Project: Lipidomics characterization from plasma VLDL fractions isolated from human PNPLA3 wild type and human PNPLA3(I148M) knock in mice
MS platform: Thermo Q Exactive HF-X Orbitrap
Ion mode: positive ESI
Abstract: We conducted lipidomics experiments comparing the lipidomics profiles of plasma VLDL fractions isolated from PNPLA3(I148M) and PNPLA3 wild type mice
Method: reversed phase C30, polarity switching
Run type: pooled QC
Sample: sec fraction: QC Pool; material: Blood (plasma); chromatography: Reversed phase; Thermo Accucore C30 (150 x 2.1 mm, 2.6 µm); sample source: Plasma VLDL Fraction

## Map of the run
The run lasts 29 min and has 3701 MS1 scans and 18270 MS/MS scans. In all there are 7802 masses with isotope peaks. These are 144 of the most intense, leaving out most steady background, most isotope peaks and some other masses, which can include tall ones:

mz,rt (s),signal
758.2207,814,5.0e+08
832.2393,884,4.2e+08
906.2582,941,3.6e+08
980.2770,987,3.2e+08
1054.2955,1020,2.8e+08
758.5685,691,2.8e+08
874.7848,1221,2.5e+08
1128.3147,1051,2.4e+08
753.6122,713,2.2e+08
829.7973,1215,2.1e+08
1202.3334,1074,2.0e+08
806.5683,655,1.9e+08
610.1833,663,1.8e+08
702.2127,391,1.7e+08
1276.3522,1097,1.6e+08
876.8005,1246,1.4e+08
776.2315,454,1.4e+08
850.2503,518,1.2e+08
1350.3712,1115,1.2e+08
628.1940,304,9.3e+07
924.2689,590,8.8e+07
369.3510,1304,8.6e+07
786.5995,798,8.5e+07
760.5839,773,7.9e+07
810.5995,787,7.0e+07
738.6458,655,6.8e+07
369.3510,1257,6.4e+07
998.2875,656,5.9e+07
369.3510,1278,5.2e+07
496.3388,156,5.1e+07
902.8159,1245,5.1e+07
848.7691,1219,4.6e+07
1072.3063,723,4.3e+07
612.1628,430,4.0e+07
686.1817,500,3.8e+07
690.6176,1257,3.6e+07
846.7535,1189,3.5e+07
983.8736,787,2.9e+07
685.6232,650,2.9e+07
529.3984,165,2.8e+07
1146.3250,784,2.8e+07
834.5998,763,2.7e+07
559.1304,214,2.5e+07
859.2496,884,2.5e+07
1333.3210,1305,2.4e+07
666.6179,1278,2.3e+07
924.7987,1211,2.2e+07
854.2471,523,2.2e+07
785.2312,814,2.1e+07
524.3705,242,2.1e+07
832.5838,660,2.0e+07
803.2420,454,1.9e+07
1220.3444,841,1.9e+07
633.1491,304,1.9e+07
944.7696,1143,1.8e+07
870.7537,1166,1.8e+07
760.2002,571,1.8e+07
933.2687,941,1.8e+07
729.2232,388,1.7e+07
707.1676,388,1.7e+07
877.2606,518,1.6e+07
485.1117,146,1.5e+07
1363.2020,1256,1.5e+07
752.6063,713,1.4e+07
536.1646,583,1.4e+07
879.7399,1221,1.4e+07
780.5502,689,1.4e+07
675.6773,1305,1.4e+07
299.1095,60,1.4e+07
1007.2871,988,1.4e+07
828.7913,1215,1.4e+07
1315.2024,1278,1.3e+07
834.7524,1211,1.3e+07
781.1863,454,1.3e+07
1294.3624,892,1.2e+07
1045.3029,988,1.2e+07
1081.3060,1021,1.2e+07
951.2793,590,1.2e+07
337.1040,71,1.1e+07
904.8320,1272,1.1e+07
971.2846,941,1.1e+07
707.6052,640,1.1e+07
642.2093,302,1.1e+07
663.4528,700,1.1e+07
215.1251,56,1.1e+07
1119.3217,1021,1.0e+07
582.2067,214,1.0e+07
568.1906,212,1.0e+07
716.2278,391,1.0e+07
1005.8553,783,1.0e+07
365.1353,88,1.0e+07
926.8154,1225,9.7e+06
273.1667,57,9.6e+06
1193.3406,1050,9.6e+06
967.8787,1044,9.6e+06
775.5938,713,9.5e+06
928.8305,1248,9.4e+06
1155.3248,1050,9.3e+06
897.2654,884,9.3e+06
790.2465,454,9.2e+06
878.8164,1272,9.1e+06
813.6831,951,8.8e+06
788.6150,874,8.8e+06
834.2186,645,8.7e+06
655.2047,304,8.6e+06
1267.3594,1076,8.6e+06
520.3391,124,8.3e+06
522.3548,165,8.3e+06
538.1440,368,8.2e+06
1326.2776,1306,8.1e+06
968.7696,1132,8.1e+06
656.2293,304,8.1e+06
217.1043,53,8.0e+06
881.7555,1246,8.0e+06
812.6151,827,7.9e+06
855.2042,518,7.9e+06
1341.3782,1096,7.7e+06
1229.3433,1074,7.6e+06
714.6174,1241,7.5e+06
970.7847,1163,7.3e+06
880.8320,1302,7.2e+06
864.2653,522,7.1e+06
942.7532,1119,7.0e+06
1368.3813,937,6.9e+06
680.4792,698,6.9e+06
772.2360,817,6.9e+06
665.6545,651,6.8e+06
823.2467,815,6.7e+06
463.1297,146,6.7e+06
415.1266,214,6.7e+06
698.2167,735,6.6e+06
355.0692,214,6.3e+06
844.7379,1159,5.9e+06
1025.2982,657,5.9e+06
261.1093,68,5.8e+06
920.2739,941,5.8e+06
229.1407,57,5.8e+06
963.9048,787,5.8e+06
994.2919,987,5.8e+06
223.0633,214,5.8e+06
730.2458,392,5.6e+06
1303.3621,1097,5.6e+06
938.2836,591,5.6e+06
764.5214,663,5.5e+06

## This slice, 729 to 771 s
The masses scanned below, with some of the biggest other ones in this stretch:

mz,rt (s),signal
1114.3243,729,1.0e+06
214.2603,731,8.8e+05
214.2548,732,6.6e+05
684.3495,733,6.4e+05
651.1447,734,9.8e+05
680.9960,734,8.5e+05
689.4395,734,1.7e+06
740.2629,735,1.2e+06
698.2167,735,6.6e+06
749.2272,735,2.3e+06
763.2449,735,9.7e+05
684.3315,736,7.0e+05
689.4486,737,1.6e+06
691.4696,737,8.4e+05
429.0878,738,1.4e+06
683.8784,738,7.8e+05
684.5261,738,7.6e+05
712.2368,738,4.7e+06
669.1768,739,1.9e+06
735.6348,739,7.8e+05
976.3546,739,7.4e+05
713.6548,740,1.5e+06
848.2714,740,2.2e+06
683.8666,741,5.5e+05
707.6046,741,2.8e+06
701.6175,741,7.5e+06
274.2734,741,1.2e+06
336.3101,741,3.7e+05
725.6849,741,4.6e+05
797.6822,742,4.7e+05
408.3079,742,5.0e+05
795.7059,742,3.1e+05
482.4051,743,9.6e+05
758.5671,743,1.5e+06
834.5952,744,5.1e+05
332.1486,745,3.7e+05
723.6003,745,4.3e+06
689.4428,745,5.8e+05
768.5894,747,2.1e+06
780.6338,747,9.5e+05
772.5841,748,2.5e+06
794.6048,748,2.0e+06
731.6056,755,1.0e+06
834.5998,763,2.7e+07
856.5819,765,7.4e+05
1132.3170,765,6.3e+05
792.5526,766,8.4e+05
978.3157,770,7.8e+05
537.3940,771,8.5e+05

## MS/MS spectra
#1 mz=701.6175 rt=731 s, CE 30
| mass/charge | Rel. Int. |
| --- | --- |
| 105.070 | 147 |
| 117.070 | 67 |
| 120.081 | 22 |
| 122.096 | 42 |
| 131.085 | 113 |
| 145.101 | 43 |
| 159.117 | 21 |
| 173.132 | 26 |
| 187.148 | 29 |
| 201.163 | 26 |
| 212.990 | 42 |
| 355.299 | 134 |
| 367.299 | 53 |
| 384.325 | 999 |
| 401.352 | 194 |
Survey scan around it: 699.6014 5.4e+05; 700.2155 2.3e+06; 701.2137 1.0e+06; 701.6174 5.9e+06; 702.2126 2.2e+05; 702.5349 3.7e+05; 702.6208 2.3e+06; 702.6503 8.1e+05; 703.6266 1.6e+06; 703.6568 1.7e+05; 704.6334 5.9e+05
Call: Ion formula probably C44H81N2O4+. Class: Fatty Acyls.
Chance of each structure for C44H80N2O4 [M+H]+:
- 0.51 CCCCCCC(O)CCCCCCCCCCC(=O)NCc1cccc(CNC(=O)CCCCCCCCCCC(O)CCCCCC)c1
- 0.49 other

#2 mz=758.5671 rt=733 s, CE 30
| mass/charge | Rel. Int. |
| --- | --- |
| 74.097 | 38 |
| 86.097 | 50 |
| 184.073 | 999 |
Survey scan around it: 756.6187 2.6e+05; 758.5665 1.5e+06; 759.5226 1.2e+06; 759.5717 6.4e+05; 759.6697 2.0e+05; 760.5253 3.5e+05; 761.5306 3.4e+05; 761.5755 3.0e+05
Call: Assigned product ions: 184.073 C5H15NO4P+, 86.097 C5H12N+. Lipid: PC 34:2 (C42H80NO8P, [M+H]+).

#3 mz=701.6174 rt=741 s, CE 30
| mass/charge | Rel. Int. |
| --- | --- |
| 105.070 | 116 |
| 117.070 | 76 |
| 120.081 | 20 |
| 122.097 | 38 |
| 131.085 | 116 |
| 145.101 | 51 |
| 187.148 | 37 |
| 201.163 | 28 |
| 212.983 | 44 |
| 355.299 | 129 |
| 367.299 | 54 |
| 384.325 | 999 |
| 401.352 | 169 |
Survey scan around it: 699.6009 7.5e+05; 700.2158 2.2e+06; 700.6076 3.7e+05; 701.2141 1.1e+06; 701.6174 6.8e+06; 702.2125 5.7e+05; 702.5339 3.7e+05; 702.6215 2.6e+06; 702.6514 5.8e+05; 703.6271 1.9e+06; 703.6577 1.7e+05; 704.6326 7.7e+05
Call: Fragments: 367.299 C26H39O+, 131.085 C10H11+, 117.070 C9H9+, 105.070 C8H9+. Ion formula probably C44H81N2O4+.

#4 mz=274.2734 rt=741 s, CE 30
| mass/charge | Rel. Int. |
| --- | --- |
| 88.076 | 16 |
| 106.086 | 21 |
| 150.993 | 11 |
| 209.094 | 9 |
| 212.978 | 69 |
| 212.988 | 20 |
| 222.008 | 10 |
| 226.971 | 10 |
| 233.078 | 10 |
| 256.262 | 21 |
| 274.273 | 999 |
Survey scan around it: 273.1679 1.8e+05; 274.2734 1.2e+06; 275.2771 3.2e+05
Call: Neutral losses: H2O to 256.262. Ion formula probably C16H36NO2+.

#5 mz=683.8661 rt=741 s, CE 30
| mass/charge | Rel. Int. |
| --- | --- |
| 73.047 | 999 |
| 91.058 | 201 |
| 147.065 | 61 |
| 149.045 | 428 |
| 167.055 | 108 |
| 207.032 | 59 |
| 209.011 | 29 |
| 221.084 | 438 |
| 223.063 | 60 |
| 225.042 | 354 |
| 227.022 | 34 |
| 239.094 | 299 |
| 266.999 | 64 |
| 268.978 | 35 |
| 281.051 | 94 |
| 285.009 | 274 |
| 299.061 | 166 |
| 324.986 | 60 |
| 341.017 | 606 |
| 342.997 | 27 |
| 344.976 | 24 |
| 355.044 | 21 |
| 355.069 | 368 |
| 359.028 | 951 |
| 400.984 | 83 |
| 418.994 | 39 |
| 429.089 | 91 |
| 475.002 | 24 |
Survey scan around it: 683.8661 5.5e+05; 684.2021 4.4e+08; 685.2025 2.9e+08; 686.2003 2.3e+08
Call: Reads as siloxane background ion. The spectrum may be mixed.

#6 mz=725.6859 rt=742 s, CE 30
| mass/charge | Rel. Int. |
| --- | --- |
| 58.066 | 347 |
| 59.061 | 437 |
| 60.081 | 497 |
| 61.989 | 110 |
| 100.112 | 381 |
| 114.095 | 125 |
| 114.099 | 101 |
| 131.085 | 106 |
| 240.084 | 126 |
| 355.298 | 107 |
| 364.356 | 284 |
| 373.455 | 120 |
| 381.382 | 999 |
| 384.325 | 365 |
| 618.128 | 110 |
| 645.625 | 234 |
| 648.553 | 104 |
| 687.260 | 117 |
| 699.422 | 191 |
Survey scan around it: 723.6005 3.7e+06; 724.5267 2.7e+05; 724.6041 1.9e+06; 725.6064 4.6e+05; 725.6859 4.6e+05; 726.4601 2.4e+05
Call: Small ions: 131.085 C10H11+, 100.112 C6H14N+, 60.081 C3H10N+. No confident formula. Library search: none. The spectrum may be mixed.

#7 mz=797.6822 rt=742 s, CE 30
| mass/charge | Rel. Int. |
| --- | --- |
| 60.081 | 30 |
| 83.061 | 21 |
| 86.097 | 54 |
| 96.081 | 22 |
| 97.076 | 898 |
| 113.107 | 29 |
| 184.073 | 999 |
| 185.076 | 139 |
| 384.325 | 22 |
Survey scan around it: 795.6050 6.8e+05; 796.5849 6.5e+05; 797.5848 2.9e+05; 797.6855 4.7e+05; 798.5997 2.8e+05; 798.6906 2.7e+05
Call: Small ions: 97.076 C5H9N2+, 86.097 C5H12N+. No confident formula. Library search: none.

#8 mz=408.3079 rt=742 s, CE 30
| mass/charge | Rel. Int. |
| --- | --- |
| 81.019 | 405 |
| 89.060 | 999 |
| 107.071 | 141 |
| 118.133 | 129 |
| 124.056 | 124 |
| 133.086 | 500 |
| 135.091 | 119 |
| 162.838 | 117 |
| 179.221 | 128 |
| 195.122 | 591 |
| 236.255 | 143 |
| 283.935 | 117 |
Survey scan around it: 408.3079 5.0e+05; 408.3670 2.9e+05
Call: Small ions: 133.086 C6H13O3+, 107.071 C4H11O3+, 89.060 C4H9O2+. No confident formula. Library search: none.

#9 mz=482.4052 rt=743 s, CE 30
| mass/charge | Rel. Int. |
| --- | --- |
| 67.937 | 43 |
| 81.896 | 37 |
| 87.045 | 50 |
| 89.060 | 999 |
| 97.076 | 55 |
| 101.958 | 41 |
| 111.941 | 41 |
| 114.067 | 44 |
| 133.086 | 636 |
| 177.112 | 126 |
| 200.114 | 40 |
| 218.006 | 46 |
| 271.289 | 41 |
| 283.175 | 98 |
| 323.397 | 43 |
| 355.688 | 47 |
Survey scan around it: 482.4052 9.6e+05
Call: Peaks explained: 283.175 C12H27O7+, 87.045 C4H7O2+. Ion C25H56NO7+, likely [M+NH4]+ of C25H52O7; structure open.
Chance of each structure for C25H52O7 [M+NH4]+:
- 0.28 CCCCCCCCCCCCCOCCOCCOCCOCCOCCOCCO
- 0.06 CCCCCCCCCCCC(C)OCCOCCOCCOCCOCCOCCO (in silico)
- 0.66 other

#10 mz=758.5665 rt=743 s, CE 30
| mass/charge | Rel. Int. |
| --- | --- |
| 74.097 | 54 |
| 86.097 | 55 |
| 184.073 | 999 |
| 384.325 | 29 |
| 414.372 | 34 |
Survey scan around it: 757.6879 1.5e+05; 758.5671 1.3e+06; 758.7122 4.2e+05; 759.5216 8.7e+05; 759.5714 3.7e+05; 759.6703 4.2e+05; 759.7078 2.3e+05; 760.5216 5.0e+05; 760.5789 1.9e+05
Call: Assigned ions: 184.073 C5H15NO4P+, 86.097 C5H12N+, 74.097 C4H12N+. [M+H]+ of PC 34:2, C42H80NO8P (rule-based lipid annotation). Sum composition; the individual chains are not resolved.

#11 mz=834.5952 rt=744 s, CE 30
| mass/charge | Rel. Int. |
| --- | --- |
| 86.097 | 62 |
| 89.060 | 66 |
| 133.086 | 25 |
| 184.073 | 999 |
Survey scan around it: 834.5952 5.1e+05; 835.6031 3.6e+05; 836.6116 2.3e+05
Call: Small ions: 89.060 C4H9O2+, 86.097 C5H12N+. No confident formula. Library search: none.

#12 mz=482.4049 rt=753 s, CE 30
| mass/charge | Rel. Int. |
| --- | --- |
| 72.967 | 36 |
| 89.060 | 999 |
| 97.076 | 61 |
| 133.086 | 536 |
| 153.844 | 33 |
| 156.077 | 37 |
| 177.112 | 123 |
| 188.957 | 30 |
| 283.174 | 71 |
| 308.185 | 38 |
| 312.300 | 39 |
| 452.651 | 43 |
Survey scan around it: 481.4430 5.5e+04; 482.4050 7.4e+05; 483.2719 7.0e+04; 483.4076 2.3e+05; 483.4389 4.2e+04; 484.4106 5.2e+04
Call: Ion C25H56NO7+, likely [M+NH4]+ of C25H52O7; structure open.
Chance of each structure for C25H52O7 [M+NH4]+:
- 0.28 CCCCCCCCCCCCCOCCOCCOCCOCCOCCOCCO
- 0.06 CCCCCCCCCCCC(C)OCCOCCOCCOCCOCCOCCO (in silico)
- 0.66 other

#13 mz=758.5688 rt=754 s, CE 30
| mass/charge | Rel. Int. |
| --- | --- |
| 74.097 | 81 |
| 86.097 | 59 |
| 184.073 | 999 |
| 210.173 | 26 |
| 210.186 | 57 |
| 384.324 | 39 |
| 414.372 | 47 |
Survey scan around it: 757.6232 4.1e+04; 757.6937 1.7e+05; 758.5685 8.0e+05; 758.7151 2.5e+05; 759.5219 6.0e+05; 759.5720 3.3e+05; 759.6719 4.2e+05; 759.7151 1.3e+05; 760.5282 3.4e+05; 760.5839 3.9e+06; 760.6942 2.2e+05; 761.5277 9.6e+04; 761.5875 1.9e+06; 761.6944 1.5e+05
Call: Peaks explained: 184.073 C5H15NO4P+, 86.097 C5H12N+, 74.097 C4H12N+. phosphatidylcholine; PC 34:2; C42H80NO8P; [M+H]+.

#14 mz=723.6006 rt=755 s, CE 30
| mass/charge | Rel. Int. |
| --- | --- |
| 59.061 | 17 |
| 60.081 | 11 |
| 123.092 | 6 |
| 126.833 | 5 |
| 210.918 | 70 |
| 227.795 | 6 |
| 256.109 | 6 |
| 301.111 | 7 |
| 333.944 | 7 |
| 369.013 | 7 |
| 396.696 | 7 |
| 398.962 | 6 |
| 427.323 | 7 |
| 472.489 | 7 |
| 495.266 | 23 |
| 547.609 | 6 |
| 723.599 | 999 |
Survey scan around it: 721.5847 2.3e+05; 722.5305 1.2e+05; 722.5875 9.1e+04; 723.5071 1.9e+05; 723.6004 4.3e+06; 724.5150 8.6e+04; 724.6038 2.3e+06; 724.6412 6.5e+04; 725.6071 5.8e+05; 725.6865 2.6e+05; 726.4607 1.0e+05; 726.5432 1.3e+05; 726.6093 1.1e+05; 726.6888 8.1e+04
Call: Small ions: 123.092 C7H11N2+, 60.081 C3H10N+, 59.061 C2H7N2+. No confident formula. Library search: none.

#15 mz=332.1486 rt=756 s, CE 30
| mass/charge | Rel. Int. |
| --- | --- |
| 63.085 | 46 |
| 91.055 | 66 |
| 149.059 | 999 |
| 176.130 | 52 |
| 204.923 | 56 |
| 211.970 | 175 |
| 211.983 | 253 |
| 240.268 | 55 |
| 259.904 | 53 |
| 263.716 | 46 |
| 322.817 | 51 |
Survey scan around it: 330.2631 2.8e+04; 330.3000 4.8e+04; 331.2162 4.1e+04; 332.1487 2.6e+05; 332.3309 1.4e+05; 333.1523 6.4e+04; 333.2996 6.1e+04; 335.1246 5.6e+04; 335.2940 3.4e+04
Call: Assigned product ions: 149.059 C9H9O2+, 91.055 C7H7+. Ion formula probably C18H22NO5+.

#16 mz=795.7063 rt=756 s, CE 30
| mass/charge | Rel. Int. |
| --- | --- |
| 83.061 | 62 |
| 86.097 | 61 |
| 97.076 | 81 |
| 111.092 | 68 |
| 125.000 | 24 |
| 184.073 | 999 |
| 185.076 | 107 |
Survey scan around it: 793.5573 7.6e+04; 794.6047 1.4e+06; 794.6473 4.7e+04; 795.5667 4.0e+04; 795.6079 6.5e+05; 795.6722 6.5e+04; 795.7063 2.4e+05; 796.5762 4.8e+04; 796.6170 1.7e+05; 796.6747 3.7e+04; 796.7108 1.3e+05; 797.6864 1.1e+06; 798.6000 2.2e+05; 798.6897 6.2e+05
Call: Small ions: 111.092 C6H11N2+, 97.076 C5H9N2+, 86.097 C5H12N+, 83.061 C4H7N2+. No confident formula. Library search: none. The spectrum may be mixed.

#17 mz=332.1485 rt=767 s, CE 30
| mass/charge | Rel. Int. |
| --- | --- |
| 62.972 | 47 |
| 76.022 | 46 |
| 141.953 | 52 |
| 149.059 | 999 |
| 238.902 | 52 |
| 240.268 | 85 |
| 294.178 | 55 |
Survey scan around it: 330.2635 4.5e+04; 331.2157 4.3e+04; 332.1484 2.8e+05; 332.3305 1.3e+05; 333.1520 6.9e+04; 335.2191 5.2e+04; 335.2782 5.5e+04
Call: Ion formula probably C18H22NO5+.

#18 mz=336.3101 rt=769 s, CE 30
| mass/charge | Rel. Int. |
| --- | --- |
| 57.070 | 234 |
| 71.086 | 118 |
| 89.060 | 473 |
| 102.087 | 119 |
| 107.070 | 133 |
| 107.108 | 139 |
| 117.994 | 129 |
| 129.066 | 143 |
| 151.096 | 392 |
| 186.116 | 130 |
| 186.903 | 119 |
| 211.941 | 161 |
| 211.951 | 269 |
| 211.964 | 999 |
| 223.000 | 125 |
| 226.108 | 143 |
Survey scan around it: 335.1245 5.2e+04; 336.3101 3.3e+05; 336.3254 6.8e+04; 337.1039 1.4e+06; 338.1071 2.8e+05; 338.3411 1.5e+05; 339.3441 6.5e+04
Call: Ion formula probably C18H42NO4+. This spectrum alone may not be enough to confirm it. Much of the strong signal is not assigned to this ion.

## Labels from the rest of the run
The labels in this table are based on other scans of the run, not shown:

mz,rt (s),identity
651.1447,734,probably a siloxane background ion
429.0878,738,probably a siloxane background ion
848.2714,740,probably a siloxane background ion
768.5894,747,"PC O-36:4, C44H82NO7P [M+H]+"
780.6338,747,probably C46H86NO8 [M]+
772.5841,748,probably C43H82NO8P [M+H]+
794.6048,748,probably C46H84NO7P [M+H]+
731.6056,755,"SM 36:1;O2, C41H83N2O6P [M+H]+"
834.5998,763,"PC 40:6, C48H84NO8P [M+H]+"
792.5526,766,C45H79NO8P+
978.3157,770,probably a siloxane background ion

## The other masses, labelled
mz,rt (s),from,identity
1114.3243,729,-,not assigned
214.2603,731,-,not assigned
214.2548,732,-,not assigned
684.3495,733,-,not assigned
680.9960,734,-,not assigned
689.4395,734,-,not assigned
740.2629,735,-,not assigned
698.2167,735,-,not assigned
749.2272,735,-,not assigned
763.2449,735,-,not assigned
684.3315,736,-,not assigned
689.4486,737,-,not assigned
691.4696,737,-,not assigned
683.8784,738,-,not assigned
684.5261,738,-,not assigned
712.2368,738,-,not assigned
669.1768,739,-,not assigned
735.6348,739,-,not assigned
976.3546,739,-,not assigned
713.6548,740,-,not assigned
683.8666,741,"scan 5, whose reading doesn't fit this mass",not assigned
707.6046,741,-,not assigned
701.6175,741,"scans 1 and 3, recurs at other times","tentatively C44H81N2O4+ (perhaps background, or a peak's tail)"
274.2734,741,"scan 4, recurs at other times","tentatively C16H36NO2+ (perhaps background, or a peak's tail)"
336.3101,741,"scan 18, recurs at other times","tentatively C18H42NO4+ (the spectrum may be mixed) (perhaps background, or a peak's tail)"
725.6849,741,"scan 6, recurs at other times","not assigned (perhaps background, or a peak's tail)"
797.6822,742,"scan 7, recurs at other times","not assigned (perhaps background, or a peak's tail)"
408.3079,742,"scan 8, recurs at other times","not assigned (perhaps background, or a peak's tail)"
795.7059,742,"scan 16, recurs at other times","not assigned (perhaps background, or a peak's tail)"
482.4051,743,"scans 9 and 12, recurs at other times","probably C25H52O7 [M+NH4]+ (perhaps background, or a peak's tail)"
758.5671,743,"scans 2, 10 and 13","PC 34:2, C42H80NO8P [M+H]+"
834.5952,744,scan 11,not assigned
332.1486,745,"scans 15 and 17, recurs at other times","tentatively C18H22NO5+ (perhaps background, or a peak's tail)"
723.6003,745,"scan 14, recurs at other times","not assigned (perhaps background, or a peak's tail)"
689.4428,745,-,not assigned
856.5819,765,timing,probably [M+Na]+ of the molecule that gives 834.5998 (PC 40:6)
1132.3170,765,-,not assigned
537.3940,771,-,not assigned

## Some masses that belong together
- At 763 s, 2 masses probably come from one molecule, PC 40:6 (C48H84NO8P): 834.5998 [M+H]+ and 856.5819 [M+Na]+.